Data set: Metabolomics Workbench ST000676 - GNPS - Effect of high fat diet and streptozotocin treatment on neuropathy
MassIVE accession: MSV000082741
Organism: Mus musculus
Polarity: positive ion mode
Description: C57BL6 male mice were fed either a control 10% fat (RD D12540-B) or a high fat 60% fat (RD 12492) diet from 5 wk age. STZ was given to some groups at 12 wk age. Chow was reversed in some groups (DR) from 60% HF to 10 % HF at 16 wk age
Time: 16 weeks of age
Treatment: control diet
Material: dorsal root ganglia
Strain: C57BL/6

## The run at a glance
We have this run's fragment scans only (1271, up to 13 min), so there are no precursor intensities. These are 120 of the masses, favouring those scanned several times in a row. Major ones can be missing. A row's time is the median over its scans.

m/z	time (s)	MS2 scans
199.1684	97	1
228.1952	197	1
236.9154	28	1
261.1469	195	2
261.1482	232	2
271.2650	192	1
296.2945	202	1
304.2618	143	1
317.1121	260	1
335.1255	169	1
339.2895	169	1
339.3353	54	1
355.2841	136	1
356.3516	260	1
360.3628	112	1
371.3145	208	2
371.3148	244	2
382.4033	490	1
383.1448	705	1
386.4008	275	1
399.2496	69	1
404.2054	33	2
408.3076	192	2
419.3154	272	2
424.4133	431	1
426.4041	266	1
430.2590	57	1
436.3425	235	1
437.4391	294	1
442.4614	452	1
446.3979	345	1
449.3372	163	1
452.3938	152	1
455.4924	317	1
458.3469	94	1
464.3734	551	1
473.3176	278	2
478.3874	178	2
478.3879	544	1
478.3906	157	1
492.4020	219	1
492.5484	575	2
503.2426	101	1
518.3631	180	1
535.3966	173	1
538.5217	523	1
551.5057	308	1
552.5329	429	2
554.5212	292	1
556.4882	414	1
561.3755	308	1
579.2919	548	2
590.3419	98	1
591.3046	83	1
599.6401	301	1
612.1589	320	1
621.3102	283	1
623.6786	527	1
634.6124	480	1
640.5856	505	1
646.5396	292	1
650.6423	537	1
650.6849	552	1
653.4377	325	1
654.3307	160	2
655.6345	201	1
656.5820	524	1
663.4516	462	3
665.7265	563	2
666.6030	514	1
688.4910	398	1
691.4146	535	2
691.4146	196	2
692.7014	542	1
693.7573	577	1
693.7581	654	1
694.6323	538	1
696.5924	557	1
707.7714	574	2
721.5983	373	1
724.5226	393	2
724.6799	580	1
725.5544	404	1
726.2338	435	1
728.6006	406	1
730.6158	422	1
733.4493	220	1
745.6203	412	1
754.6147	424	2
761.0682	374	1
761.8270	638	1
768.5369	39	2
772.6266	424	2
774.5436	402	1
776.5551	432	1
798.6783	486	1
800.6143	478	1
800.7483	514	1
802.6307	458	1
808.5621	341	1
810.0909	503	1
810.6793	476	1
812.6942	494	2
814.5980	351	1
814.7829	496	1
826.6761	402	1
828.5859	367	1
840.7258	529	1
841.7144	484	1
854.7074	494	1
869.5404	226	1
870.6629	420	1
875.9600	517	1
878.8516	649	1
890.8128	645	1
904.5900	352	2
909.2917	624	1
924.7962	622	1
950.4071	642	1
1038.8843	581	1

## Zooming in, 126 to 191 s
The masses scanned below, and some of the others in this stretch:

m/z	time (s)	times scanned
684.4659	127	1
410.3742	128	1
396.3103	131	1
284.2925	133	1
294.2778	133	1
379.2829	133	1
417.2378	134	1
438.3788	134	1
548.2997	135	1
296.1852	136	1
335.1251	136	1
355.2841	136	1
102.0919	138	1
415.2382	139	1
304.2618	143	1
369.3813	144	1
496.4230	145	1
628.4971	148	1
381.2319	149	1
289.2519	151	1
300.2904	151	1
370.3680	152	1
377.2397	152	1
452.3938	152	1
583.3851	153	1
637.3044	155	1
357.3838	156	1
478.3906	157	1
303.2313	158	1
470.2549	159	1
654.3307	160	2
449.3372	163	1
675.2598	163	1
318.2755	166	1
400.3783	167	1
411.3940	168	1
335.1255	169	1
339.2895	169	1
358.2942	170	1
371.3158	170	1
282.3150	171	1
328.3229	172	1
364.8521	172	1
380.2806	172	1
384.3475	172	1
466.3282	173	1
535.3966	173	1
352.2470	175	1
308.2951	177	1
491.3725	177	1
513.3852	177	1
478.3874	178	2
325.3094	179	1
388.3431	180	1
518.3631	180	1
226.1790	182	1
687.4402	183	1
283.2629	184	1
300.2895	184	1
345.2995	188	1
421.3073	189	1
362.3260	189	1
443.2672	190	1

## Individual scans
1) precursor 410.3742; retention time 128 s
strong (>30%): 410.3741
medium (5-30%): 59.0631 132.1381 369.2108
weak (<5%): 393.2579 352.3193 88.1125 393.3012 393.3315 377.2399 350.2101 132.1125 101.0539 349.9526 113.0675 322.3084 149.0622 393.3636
Small ions: 132.1381 C7H18NO+, 88.1125 C5H14N+. No confident formula. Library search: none.

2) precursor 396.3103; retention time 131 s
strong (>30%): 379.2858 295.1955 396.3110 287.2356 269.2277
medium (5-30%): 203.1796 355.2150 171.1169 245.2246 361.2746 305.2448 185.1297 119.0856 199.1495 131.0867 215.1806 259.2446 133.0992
Tentatively the lipid MG 20:4 (C23H38O4, [M+NH4]+). (p = 0.64).
Peak assignments: 396.3110 = C23H42NO4+ (precursor) | 379.2858 = C23H39O4+ (loss of NH3) | 361.2746 = C23H37O3+ (loss of H2O + NH3) | 287.2356 = C20H31O+ | 269.2277 = C20H29+ | 245.2246 = C18H29+ | 215.1806 = C16H23+ | 203.1796 = C15H23+ | 171.1169 = C13H15+ | 119.0856 = C9H11+

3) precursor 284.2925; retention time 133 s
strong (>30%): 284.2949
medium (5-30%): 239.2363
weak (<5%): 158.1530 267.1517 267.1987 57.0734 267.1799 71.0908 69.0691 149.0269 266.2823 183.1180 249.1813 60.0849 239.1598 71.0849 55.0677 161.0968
Ion formula probably C18H38NO+.

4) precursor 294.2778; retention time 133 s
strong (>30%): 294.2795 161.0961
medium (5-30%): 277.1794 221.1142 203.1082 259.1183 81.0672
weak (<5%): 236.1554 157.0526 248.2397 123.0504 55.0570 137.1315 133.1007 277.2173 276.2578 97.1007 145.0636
Small ions: 97.1007 C7H13+. No confident formula. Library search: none.

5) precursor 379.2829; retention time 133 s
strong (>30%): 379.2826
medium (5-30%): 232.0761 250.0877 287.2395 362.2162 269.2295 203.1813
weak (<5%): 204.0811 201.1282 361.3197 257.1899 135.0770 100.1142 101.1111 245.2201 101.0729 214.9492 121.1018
Elutes with scan 2, and together they fit one molecule, C23H38O4, as [M+NH4]+ there and [M+H]+ here. So this ion is probably C23H39O4+.

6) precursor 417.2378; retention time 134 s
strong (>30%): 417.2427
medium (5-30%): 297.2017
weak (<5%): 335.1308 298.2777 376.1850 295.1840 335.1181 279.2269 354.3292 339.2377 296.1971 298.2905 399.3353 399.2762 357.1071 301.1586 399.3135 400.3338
Elutes with scan 2, and the two masses fit one molecule, C23H38O4, as [M+NH4]+ there and [M+K]+ here. Without that clue: No confident formula. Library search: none.

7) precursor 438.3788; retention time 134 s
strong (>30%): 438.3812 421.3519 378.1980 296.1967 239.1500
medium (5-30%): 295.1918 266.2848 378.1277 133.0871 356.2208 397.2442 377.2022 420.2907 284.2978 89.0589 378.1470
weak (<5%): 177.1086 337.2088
Likely formula C23H48O6 ([M+NH4]+, ion C23H52NO6+).

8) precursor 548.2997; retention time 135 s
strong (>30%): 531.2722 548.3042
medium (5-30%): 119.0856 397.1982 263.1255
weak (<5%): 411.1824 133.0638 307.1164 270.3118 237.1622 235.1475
Likely formula C33H38O6 ([M+NH4]+, ion C33H42NO6+). (p = 0.90).
Peak assignments: 548.3042 = C33H42NO6+ (precursor) | 531.2722 = C33H39O6+ (loss of NH3) | 397.1982 = C24H29O5+ | 119.0856 = C9H11+

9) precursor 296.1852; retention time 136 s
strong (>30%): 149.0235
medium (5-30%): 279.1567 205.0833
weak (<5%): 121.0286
[M+NH4]+ of C16H22O4; probably Dibutyl phthalate, CCCCOC(=O)c1ccccc1C(=O)OCCCC or a near isomer. (p = 0.90). Class: Benzene and substituted derivatives.
Peak assignments: 149.0235 = C8H5O3+
Chance of each structure for C16H22O4 [M+NH4]+: Dibutyl phthalate, CCCCOC(=O)c1ccccc1C(=O)OCCCC: 45% | Diisobutyl phthalate, CC(C)COC(=O)c1ccccc1C(=O)OCC(C)C: 3% | something else: 52%

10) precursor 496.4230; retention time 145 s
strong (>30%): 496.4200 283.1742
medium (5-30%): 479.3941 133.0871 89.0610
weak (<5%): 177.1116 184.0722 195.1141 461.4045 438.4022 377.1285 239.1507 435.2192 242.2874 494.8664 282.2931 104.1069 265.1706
Likely formula C26H54O7 ([M+NH4]+, ion C26H58NO7+). (p = 0.96). Class: Organooxygen compounds.
Peak assignments: 496.4200 = C26H58NO7+ (precursor) | 479.3941 = C26H55O7+ (loss of NH3) | 283.1742 = C12H27O7+

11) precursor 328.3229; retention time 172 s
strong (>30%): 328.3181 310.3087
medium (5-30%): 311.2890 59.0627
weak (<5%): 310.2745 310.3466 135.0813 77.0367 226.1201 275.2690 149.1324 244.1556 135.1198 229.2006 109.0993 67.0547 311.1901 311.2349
Small ions: 67.0547 C5H7+. No confident formula. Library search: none.

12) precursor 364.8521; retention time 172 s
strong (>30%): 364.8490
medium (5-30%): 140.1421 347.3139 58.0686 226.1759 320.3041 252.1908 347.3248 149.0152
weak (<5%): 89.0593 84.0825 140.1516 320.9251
Small ions: 140.1421 C9H18N+, 89.0593 C4H9O2+. No confident formula. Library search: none.

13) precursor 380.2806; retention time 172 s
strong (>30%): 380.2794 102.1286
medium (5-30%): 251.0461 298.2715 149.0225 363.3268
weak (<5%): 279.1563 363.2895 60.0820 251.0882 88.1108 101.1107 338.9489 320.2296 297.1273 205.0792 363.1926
Small ions: 102.1286 C6H16N+. Formula candidates: C22H38NO4+, score 0.12. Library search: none.

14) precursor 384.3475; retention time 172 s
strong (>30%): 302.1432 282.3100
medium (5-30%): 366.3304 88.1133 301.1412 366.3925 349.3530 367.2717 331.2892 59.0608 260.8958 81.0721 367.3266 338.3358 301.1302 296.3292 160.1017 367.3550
Small ions: 59.0608 C2H7N2+. No confident formula. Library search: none.

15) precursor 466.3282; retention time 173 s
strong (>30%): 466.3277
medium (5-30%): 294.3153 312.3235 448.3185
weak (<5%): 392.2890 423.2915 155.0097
Likely formula C23H48NO6P ([M+H]+, ion C23H49NO6P+). (p = 0.98). Class: Glycerophospholipids.
Peak assignments: 466.3277 = C23H49NO6P+ (precursor) | 448.3185 = C23H47NO5P+ (loss of H2O) | 294.3153 = C20H40N+

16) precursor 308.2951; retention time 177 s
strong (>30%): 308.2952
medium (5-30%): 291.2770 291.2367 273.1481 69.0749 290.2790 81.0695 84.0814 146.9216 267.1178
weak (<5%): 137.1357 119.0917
Ion formula probably C20H38NO+. A better scan would help confirm this.

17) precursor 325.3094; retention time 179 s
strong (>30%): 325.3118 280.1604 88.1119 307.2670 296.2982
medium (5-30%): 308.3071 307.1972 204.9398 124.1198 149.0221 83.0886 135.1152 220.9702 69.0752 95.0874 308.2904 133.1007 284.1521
Ion formula probably C21H41O2+. This spectrum alone may not be enough to confirm it.

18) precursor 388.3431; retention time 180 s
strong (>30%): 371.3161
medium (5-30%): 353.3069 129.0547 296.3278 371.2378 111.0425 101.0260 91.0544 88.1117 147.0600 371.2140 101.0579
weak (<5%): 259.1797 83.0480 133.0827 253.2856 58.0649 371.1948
Losses from the precursor: NH3 to 371.3161, H2O + NH3 to 353.3069. Formula candidates: C22H46NO4+, score 0.54. Under C22H46NO4+: assigned product ions: 371.3161 C22H43O4+, 353.3069 C22H41O3+, 129.0547 C6H9O3+, 91.0544 C7H7+. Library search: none.

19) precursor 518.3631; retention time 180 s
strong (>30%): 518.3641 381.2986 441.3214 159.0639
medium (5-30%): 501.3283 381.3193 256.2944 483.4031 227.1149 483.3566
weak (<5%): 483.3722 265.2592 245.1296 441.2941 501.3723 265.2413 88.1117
Tentatively 2,3-diacetyloxypropyl 12-acetyloxyoctadecanoate, CCCCCCC(CCCCCCCCCCC(=O)OCC(COC(C)=O)OC(C)=O)OC(C)=O or a related isomer (C27H48O8, [M+NH4]+). (p = 0.52).
Peak assignments: 518.3641 = C27H52NO8+ (precursor) | 441.3214 = C25H45O6+ (loss of C2H7NO2) | 381.2986 = C23H41O4+ | 227.1149 = C11H17NO4+• | 159.0639 = C7H11O4+
Chance of each structure for C27H48O8 [M+NH4]+: 2,3-diacetyloxypropyl 12-acetyloxyoctadecanoate, CCCCCCC(CCCCCCCCCCC(=O)OCC(COC(C)=O)OC(C)=O)OC(C)=O: 39% | 1,3-diacetyloxypropan-2-yl 12-acetyloxyoctadecanoate, CCCCCCC(CCCCCCCCCCC(=O)OC(COC(C)=O)COC(C)=O)OC(C)=O: 7% | 2,3-diacetyloxypropyl 10-acetyloxyoctadecanoate, CCCCCCCCC(CCCCCCCCC(=O)OCC(COC(C)=O)OC(C)=O)OC(C)=O: 4% | something else: 50%

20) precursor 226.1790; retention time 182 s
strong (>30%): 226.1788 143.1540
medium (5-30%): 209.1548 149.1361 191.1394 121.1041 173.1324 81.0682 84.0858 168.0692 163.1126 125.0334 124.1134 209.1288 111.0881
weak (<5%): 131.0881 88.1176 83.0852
Ion formula probably C13H24NO2+.

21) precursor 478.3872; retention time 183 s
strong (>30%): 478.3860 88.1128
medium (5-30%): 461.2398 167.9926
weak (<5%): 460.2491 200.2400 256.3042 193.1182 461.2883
Ion formula C29H52NO4+; adduct and structure open. A better scan would help confirm this. (p = 0.95).
Peak assignments: 478.3860 = C29H52NO4+ (precursor) | 88.1128 = C5H14N+

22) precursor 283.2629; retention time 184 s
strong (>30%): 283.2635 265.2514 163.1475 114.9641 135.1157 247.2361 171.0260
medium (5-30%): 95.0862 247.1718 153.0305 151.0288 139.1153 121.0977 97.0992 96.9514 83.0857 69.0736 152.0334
Likely formula C18H34O2 ([M+H]+, ion C18H35O2+).

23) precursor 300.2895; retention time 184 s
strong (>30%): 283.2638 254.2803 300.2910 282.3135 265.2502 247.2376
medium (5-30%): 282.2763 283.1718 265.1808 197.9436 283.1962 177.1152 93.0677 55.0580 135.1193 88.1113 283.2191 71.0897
Comes out with scan 22, and together they fit one molecule, C18H34O2, as [M+H]+ there and [M+NH4]+ here. So this ion is probably C18H38NO2+.

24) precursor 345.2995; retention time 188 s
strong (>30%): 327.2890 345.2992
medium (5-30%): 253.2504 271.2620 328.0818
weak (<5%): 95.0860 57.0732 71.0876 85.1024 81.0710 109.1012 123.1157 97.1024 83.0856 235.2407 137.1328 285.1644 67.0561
Tentatively the lipid MG 17:0 (C20H40O4, [M+H]+). (p = 0.62).
Peak assignments: 345.2992 = C20H41O4+ (precursor) | 327.2890 = C20H39O3+ (loss of H2O) | 271.2620 = C17H35O2+ (loss of C3H6O2) | 95.0860 = C7H11+

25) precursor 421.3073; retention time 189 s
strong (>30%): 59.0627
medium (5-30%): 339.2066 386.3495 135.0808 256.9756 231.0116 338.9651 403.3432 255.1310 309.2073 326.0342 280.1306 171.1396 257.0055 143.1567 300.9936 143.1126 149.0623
Ion formula C27H42NaO2+; adduct and structure open. This ion alone may not settle the call.

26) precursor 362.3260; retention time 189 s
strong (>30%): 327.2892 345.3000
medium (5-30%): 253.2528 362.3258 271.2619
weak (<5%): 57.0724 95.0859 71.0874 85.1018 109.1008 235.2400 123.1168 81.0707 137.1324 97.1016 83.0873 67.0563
Appears at about the same time as scan 24, and together they fit one molecule, C20H40O4, as [M+H]+ there and [M+NH4]+ here. Likely the lipid MG 17:0 (C20H40O4, [M+NH4]+). (p = 0.83).
Peak assignments: 362.3258 = C20H44NO4+ (precursor) | 345.3000 = C20H41O4+ (loss of NH3) | 327.2892 = C20H39O3+ (loss of H2O + NH3) | 271.2619 = C17H35O2+ (loss of C3H9NO2) | 253.2528 = C17H33O+

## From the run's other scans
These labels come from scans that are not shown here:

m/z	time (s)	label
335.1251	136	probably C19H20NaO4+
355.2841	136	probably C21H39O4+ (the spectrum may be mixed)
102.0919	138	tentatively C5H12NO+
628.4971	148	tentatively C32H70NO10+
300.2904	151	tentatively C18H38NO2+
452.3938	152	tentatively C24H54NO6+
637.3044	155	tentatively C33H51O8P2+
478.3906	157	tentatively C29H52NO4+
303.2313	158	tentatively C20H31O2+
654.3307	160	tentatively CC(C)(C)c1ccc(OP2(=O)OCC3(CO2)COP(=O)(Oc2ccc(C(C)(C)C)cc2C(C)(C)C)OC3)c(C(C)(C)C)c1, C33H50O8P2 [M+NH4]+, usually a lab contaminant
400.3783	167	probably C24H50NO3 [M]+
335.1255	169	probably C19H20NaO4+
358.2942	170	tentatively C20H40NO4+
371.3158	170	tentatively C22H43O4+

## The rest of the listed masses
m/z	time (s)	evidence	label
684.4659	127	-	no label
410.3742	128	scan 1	no label
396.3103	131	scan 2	tentatively MG 20:4, C23H38O4 [M+NH4]+
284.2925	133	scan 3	tentatively C18H38NO+
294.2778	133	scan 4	no label
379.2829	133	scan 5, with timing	probably [M+H]+ of the molecule that gives 396.3103 (tentatively MG 20:4)
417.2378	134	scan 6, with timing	probably [M+K]+ of the molecule that gives 396.3103 (tentatively MG 20:4)
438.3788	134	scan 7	probably C23H48O6 [M+NH4]+
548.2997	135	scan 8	probably C33H38O6 [M+NH4]+
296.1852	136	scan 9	likely Dibutyl phthalate or an isomer, C16H22O4 [M+NH4]+, usually a lab contaminant
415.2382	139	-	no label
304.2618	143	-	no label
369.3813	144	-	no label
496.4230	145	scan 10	probably C26H54O7 [M+NH4]+
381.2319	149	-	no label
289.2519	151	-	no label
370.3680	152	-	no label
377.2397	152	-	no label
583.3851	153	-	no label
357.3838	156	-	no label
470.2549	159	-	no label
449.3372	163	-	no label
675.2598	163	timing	probably [M+K]+ of the molecule that gives 654.3307 (C33H50O8P2), usually a lab contaminant
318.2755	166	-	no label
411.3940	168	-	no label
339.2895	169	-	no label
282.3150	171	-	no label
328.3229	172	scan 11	no label
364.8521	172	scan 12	no label
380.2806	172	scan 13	no label
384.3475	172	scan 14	no label
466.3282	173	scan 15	probably C23H48NO6P [M+H]+
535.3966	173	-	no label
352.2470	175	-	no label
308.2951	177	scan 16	tentatively C20H38NO+
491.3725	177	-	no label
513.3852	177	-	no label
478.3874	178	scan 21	probably C29H52NO4+
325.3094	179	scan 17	tentatively C21H41O2+
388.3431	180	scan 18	no label
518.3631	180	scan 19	tentatively 2,3-diacetyloxypropyl 12-acetyloxyoctadecanoate or an isomer, C27H48O8 [M+NH4]+
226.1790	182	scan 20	tentatively C13H24NO2+
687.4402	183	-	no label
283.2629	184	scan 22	probably C18H34O2 [M+H]+
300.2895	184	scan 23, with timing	probably [M+NH4]+ of the molecule that gives 283.2629 (C18H34O2)
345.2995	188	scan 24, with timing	probably [M+H]+ of the molecule that gives 362.3260 (likely MG 17:0)
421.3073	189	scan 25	probably C27H42NaO2+
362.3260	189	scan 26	likely MG 17:0, C20H40O4 [M+NH4]+
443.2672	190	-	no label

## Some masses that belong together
- At 131 s, 3 masses probably come from one molecule, tentatively MG 20:4 (C23H38O4): 396.3103 [M+NH4]+, 379.2829 [M+H]+ and 417.2378 [M+K]+.
- At 160 s, 2 masses probably come from one molecule, tentatively CC(C)(C)c1ccc(OP2(=O)OCC3(CO2)COP(=O)(Oc2ccc(C(C)(C)C)cc2C(C)(C)C)OC3)c(C(C)(C)C)c1 (C33H50O8P2), usually a lab contaminant: 654.3307 [M+NH4]+ and 675.2598 [M+K]+.
- At 184 s, 2 masses probably come from one molecule, C18H34O2: 283.2629 [M+H]+ and 300.2895 [M+NH4]+.
- At 189 s, 2 masses probably come from one molecule, likely MG 17:0 (C20H40O4): 362.3260 [M+NH4]+ and 345.2995 [M+H]+.